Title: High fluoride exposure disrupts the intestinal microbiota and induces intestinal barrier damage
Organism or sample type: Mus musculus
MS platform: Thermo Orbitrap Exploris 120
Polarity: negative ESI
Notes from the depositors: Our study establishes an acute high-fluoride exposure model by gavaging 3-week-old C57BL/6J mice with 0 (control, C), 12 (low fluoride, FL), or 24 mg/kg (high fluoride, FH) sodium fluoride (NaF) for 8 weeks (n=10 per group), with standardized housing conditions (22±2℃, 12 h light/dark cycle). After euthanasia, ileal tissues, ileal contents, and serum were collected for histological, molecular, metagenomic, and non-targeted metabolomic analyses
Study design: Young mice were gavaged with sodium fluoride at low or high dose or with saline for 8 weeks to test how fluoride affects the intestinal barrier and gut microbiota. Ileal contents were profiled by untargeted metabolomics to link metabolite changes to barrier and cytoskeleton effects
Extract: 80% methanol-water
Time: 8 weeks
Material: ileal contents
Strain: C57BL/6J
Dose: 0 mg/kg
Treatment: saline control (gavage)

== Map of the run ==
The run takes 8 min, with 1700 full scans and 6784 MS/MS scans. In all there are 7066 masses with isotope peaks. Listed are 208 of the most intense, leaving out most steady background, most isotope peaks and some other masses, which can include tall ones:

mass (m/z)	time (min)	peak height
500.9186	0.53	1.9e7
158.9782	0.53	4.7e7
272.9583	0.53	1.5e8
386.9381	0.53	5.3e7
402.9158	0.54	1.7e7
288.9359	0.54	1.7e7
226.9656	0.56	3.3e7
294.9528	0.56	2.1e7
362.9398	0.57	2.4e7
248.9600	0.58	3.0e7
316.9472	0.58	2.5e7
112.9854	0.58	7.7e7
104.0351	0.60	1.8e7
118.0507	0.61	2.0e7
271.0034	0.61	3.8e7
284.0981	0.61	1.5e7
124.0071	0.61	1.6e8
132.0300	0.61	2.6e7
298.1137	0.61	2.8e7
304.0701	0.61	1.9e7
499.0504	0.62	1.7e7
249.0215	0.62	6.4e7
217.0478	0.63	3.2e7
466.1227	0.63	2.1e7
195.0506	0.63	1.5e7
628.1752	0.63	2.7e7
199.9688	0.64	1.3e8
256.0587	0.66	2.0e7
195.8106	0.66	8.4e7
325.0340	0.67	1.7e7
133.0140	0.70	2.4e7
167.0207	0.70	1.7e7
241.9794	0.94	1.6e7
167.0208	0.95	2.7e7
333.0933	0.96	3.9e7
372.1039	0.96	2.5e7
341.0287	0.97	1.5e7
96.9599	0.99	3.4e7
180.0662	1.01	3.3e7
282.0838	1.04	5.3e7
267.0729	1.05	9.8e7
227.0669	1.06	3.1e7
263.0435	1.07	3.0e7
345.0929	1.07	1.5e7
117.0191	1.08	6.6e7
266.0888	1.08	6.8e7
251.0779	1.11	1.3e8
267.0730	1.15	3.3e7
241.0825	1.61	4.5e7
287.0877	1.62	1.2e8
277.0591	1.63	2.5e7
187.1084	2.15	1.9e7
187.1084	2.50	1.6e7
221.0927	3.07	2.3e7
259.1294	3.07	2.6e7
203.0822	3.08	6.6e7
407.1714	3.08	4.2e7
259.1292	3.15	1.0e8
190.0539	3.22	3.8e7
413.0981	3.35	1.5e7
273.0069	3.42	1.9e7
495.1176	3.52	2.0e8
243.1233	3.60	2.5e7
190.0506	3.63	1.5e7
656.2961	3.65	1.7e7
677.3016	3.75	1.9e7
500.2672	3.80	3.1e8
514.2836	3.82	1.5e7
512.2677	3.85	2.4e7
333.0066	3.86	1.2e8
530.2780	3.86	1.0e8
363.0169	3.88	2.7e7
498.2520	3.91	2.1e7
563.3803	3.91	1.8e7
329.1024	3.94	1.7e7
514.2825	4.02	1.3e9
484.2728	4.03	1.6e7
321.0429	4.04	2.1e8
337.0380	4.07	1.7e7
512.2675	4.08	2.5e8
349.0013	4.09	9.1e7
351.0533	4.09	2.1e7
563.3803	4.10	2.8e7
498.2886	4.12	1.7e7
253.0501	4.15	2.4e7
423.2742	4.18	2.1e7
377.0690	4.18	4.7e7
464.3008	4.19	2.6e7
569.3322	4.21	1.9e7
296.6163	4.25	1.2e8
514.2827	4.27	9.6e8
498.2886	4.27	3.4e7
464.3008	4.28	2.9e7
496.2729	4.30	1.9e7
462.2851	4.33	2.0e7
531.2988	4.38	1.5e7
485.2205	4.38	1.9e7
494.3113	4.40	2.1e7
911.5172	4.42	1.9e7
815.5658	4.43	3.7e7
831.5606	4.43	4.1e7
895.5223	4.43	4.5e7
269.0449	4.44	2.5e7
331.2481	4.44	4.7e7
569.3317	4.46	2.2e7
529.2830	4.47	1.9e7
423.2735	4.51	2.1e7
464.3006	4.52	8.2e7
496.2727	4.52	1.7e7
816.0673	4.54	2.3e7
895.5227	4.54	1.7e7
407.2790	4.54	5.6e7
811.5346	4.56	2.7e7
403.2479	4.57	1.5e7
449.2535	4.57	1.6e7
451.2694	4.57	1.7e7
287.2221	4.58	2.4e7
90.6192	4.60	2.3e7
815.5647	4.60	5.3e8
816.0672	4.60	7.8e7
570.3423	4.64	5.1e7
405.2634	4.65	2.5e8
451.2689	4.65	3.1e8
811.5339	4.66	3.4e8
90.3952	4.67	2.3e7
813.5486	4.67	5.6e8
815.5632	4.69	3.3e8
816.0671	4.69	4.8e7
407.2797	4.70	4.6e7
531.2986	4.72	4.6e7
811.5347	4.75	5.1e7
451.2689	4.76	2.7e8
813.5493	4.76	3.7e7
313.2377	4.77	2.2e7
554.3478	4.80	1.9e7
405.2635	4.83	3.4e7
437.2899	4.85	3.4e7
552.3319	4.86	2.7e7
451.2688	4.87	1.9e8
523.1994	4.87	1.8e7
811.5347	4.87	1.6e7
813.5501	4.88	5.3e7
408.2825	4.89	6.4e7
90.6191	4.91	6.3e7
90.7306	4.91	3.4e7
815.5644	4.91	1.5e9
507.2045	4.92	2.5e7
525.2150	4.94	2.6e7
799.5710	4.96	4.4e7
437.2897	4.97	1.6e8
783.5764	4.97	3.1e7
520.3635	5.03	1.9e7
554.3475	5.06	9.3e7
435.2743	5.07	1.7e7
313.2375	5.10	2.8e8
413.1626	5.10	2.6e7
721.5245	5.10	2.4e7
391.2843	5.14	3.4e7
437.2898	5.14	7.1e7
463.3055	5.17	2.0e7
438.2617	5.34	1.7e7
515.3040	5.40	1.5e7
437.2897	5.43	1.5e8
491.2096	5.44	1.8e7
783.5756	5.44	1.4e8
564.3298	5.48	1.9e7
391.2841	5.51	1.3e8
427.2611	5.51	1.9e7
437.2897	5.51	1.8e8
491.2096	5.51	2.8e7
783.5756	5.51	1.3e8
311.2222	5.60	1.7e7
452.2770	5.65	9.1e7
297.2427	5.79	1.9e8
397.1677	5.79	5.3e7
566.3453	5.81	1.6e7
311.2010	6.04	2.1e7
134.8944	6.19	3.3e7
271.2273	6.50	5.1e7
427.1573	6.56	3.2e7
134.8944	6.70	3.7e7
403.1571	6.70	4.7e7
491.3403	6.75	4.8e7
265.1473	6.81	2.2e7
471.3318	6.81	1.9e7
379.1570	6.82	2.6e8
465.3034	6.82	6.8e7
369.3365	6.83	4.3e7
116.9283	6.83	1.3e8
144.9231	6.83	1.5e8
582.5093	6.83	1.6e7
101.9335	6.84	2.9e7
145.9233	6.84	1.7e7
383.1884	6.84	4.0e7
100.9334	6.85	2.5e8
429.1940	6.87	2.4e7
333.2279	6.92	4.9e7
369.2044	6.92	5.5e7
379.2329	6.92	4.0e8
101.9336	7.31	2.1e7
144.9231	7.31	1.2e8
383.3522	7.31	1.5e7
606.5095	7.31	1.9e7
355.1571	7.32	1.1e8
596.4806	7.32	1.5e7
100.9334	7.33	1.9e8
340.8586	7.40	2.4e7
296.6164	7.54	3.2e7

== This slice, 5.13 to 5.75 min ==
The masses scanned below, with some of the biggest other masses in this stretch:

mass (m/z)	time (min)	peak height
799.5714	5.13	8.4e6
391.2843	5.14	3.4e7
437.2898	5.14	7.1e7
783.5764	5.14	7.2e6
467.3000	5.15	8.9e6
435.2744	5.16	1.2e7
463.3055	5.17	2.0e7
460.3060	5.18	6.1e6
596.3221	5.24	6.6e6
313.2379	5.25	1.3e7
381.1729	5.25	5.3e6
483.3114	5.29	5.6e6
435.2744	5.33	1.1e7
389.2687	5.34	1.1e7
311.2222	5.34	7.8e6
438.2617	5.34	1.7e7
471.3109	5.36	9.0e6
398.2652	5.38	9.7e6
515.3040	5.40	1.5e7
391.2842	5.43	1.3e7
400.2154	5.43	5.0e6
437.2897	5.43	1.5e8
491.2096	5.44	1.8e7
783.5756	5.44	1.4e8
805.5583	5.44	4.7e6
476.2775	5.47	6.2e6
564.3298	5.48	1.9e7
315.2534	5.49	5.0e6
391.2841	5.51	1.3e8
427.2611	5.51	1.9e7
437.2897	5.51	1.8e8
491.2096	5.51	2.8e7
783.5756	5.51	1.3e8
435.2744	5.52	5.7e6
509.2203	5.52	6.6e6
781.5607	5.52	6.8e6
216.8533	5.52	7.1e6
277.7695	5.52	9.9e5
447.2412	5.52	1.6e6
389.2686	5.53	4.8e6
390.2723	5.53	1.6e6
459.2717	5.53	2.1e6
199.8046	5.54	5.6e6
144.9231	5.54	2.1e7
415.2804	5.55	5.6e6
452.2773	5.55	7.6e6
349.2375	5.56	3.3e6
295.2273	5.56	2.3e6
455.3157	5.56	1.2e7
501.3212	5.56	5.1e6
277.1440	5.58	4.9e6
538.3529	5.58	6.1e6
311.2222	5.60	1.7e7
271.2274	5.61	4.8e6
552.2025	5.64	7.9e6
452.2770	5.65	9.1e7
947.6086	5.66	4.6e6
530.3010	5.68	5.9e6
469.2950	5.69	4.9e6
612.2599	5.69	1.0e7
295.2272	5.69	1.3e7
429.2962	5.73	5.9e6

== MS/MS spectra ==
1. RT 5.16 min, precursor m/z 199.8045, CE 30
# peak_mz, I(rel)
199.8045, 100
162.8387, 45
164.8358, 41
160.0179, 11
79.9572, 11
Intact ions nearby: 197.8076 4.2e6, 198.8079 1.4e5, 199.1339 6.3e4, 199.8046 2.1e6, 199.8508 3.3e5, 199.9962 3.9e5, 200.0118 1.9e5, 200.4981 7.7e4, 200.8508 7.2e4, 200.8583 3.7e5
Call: Reads as inorganic or metal-containing ion. Confidence 0.80.

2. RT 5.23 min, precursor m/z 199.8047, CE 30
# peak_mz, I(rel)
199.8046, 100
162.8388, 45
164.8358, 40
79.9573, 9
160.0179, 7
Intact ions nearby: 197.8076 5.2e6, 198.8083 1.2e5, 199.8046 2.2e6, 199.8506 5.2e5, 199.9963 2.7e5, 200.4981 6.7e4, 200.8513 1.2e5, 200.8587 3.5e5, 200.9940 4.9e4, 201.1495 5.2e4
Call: Reads as inorganic or metal-containing ion. Confidence 0.80.

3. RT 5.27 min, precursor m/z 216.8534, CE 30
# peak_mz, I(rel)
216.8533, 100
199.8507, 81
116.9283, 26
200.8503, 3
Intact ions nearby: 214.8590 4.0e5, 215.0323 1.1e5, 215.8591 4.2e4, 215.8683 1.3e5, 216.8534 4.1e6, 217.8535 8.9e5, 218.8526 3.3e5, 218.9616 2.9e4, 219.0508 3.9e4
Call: Reads as inorganic or metal-containing ion. Confidence 0.80.

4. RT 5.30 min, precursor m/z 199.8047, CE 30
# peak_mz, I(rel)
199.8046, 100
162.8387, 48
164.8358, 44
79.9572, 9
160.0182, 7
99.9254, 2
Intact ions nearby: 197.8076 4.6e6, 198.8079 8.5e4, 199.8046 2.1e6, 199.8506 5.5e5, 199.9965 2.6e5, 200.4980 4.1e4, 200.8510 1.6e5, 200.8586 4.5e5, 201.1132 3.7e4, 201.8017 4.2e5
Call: Reads as inorganic or metal-containing ion. Confidence 0.80.

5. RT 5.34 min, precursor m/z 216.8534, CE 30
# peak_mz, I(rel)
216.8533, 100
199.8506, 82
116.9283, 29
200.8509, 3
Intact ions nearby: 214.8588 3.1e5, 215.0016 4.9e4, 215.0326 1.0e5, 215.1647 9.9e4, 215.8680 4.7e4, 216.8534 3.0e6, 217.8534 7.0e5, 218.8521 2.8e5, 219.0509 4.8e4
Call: Reads as inorganic or metal-containing ion. Confidence 0.80.

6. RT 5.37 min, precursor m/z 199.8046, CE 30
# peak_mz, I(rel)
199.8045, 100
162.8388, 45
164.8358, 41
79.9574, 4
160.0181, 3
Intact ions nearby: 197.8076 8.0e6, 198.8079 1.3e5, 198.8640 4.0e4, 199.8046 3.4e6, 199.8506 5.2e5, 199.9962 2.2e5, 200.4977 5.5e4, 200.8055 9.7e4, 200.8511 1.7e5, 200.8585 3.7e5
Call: Reads as inorganic or metal-containing ion. Confidence 0.80.

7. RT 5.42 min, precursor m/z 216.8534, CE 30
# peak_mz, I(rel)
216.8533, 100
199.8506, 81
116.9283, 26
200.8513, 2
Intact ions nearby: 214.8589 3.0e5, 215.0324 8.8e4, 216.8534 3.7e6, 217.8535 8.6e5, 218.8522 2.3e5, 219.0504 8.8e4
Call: Reads as inorganic or metal-containing ion. Confidence 0.80.

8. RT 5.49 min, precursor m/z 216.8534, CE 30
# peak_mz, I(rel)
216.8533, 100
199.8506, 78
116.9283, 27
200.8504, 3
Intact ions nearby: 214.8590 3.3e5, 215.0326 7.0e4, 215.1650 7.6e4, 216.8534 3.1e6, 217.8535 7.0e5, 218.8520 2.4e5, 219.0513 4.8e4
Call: Reads as inorganic or metal-containing ion. Confidence 0.80.

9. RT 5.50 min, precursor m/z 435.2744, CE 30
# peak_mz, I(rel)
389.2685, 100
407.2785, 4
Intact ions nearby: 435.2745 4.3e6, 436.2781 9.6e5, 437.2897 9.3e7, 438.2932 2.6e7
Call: Composition C25H39O6-; not identified further. Confidence 1.00.
Peaks: 389.2685 C24H37O4- (loss of CH2O2)

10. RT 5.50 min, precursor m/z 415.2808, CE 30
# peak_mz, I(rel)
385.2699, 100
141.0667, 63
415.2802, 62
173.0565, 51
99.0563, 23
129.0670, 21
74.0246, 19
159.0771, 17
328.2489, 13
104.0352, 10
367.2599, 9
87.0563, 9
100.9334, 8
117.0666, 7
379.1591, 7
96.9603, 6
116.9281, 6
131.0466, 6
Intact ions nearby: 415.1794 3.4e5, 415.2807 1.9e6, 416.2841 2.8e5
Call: Ion C21H39N2O6-, likely [M-H]- of C21H40N2O6; structure open. Confidence 0.99.
Possible structures for C21H40N2O6 [M-H]- (probability): 0.15 CCCCCCCCCCCCCC(O)CC(=O)NCC(=O)NC(CO)C(=O)O (in silico); 0.03 CC(C)CCCCCCCCCCC(O)CC(=O)NCC(=O)NC(CO)C(=O)O (in silico); 0.82 not listed
Peaks: 74.0246 C2H4NO2-; 87.0563 C3H7N2O-; 99.0563 C4H7N2O-; 104.0352 C3H6NO3-; 117.0666 C4H9N2O2-; 129.0670 C5H9N2O2-; 131.0466 C4H7N2O3-; 141.0667 C6H9N2O2-; 159.0771 C6H11N2O3-; 173.0565 C6H9N2O4-; 328.2489 C18H34NO4- (loss of C3H5NO2); 367.2599 C20H35N2O4- (loss of CH4O2); 385.2699 C20H37N2O5- (loss of CH2O); 415.2802 C21H39N2O6- precursor

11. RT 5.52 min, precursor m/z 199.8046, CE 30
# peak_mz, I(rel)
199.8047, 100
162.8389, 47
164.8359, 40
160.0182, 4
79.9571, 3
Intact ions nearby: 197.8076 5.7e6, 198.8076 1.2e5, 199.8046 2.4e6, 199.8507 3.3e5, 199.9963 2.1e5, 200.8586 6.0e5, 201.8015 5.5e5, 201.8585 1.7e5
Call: Reads as inorganic or metal-containing ion. Confidence 0.80.

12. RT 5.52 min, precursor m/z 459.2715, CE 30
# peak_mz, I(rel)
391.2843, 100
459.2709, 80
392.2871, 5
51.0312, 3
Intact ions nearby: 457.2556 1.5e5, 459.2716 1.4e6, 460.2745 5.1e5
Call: Composition C25H40NaO6-; not identified further. This ion alone may not settle the call. Confidence 0.95.
Peaks: 391.2843 C24H39O4- (loss of CHNaO2); 459.2709 C25H40NaO6- precursor

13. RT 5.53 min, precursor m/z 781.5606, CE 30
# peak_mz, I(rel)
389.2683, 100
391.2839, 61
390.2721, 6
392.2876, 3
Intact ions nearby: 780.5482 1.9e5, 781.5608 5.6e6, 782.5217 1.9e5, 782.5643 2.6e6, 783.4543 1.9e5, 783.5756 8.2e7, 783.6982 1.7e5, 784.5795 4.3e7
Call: Tentative composition C48H77O8-. Confidence 0.60.
Peaks: 389.2683 C24H37O4-; 391.2839 C24H39O4-

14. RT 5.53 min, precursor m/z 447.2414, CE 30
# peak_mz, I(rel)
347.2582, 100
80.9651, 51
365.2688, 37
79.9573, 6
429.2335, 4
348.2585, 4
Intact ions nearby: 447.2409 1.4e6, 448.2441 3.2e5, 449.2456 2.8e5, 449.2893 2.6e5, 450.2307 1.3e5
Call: Tentative composition C22H39O7S-. Confidence 0.78.
Peaks: 80.9651 HO3S-; 347.2582 C22H35O3-; 365.2688 C22H37O4- (loss of H2O3S)

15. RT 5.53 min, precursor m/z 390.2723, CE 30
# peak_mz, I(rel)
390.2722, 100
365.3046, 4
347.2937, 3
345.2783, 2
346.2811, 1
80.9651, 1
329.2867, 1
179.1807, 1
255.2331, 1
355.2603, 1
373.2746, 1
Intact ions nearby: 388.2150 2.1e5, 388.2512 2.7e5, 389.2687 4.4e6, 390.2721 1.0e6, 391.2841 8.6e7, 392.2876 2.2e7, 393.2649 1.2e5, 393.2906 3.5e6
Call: Composition C24H37O4-; not identified further. What was isolated is the M+1 isotope of that ion.

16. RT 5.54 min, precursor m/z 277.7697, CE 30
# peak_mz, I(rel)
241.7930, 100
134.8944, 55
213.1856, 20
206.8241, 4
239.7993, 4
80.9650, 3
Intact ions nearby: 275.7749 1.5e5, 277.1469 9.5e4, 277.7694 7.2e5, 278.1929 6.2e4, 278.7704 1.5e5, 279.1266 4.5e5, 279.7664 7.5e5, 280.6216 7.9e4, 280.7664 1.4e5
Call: Reads as inorganic or metal-containing ion. Confidence 0.80.

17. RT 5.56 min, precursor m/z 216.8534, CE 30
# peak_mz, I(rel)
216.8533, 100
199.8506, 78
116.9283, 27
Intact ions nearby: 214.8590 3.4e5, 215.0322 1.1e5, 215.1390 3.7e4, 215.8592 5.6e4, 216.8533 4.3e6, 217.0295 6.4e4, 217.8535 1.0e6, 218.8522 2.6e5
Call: Reads as inorganic or metal-containing ion. Confidence 0.80.

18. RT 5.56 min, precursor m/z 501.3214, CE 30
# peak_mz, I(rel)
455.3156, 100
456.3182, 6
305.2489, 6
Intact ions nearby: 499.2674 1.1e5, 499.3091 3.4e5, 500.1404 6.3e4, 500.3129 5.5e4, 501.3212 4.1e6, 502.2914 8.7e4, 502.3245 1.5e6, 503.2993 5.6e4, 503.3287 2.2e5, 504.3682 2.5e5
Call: Composition C30H45O6-; not identified further. Confidence 0.99.
Peaks: 305.2489 C20H33O2-; 455.3156 C29H43O4- (loss of CH2O2)

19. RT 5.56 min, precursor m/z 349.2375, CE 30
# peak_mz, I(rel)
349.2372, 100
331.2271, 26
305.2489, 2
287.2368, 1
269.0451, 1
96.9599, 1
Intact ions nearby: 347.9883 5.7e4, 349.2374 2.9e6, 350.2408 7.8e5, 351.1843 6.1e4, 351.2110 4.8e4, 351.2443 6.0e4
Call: Ion C21H33O4-, likely [M-H]- of C21H34O4; structure open. Confidence 0.98.
Peaks: 287.2368 C20H31O- (loss of CH2O3); 305.2489 C20H33O2- (loss of CO2); 331.2271 C21H31O3- (loss of H2O); 349.2372 C21H33O4- precursor

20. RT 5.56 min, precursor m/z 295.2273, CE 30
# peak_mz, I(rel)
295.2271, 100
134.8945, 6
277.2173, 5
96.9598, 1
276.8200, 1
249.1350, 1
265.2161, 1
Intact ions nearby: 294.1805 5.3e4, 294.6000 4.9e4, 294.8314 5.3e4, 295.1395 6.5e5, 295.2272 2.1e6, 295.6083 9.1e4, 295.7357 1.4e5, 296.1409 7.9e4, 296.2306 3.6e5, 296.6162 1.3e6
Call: Composition C18H31O3-; not identified further.

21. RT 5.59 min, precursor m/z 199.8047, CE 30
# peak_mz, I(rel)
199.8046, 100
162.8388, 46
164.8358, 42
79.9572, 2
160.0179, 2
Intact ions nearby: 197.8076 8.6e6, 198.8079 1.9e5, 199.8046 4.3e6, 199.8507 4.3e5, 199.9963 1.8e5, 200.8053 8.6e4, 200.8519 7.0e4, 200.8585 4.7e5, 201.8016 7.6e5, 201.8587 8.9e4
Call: Reads as inorganic or metal-containing ion. This scan alone may not settle the call. Confidence 0.78.

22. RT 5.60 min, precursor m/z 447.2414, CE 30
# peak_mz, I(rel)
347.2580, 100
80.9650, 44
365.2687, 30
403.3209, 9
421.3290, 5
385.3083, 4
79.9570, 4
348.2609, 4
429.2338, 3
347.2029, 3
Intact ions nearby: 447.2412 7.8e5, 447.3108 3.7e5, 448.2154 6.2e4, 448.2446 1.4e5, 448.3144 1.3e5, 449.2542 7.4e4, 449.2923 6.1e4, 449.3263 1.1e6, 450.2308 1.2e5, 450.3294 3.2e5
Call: Tentative composition C22H39O7S-. Confidence 0.78.
Peaks: 80.9650 HO3S-; 347.2580 C22H35O3-; 365.2687 C22H37O4- (loss of H2O3S)

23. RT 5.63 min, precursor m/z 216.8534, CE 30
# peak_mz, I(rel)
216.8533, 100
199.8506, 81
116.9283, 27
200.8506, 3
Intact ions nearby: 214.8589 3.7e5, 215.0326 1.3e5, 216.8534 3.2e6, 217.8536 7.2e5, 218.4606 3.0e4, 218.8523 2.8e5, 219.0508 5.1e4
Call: Reads as inorganic or metal-containing ion. Confidence 0.80.

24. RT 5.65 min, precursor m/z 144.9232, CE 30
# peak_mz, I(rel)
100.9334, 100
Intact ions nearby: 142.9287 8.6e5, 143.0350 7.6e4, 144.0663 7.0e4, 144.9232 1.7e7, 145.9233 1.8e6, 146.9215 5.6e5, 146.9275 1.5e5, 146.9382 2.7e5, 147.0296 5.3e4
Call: Reads as inorganic or metal-containing ion. This scan alone may not settle the call. Confidence 0.78.

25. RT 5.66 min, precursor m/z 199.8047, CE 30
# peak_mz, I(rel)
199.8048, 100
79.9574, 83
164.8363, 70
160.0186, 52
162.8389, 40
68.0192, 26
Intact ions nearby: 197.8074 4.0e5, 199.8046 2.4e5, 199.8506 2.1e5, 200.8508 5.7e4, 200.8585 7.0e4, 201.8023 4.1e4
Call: Reads as inorganic or metal-containing ion. Confidence 0.80.

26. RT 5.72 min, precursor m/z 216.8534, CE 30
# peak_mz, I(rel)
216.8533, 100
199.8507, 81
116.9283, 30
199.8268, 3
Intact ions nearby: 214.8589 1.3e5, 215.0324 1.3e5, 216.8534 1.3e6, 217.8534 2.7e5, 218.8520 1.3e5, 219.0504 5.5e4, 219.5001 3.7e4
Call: Reads as inorganic or metal-containing ion. Confidence 0.80.

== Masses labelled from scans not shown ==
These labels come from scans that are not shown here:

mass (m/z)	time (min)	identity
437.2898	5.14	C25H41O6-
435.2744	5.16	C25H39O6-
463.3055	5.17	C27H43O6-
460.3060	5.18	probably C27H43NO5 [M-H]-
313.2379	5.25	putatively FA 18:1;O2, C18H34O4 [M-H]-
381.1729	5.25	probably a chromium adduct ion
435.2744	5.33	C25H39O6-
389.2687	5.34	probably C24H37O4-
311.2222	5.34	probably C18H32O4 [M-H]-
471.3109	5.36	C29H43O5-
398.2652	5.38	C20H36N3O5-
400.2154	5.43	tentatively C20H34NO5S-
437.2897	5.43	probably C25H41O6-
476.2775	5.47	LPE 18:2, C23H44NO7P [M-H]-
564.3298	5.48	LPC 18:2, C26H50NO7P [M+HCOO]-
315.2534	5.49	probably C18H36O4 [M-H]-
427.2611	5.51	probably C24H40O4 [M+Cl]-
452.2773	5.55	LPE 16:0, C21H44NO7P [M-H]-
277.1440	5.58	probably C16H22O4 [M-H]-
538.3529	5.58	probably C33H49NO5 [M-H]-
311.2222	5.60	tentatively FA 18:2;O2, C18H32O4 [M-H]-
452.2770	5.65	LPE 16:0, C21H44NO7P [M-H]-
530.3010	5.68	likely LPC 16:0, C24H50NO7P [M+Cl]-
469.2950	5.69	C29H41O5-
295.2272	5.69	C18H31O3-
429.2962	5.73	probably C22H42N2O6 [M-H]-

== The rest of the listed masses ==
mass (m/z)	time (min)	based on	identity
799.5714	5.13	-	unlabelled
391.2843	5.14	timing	probably [M-H]- of the molecule that gives 437.2898 (C24H40O4)
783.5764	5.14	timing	probably [2M-H]- of the molecule that gives 437.2898 (C24H40O4)
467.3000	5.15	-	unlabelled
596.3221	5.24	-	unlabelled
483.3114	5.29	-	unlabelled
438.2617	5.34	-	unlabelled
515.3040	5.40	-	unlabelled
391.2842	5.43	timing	probably [M-H]- of the molecule that gives 437.2897 (C24H40O4)
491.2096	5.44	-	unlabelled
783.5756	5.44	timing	probably [2M-H]- of the molecule that gives 437.2897 (C24H40O4)
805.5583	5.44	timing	probably [2M+Na-2H]- of the molecule that gives 437.2897 (C24H40O4)
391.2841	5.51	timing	probably [M-H]- of the molecule that gives 427.2611 (C24H40O4)
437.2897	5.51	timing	probably [M+HCOO]- of the molecule that gives 427.2611 (C24H40O4)
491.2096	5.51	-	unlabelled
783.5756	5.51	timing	probably [2M-H]- of the molecule that gives 427.2611 (C24H40O4)
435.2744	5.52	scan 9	C25H39O6-
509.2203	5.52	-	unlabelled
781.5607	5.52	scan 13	tentatively C48H77O8-
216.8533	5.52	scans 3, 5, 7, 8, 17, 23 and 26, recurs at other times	probably an inorganic or metal-containing ion (perhaps background, or a peak's tail)
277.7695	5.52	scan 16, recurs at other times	probably an inorganic or metal-containing ion (perhaps background, or a peak's tail)
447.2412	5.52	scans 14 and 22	tentatively C22H39O7S-
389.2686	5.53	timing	probably an in-source fragment of the molecule that gives 435.2744 (C25H39O6-)
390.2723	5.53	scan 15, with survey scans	probably an isotope peak of 389.2686
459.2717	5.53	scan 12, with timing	probably [M-H+HCOONa]- of the molecule that gives 427.2611 (C24H40O4)
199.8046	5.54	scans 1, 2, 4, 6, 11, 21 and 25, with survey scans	probably an isotope peak of 197.8076
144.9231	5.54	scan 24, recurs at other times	probably an inorganic or metal-containing ion (perhaps background, or a peak's tail)
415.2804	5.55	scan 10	probably C21H40N2O6 [M-H]-
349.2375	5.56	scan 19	probably C21H34O4 [M-H]-
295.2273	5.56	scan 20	probably C18H31O3-
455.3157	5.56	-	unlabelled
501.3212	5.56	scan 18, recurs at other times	C30H45O6- (perhaps background, or a peak's tail)
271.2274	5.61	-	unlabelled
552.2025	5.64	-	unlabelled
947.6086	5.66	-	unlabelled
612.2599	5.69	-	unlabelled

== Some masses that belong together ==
- At 5.14 min, 3 masses probably come from one molecule, C24H40O4: 437.2898 [M+HCOO]-, 391.2843 [M-H]- and 783.5764 [2M-H]-.
- At 5.43 min, 4 masses probably come from one molecule, C24H40O4: 437.2897 [M+HCOO]-, 391.2842 [M-H]-, 783.5756 [2M-H]- and 805.5583 [2M+Na-2H]-.
- At 5.51 min, 5 masses probably come from one molecule, C24H40O4: 427.2611 [M+Cl]-, 391.2841 [M-H]-, 437.2897 [M+HCOO]-, 459.2717 [M-H+HCOONa]- and 783.5756 [2M-H]-.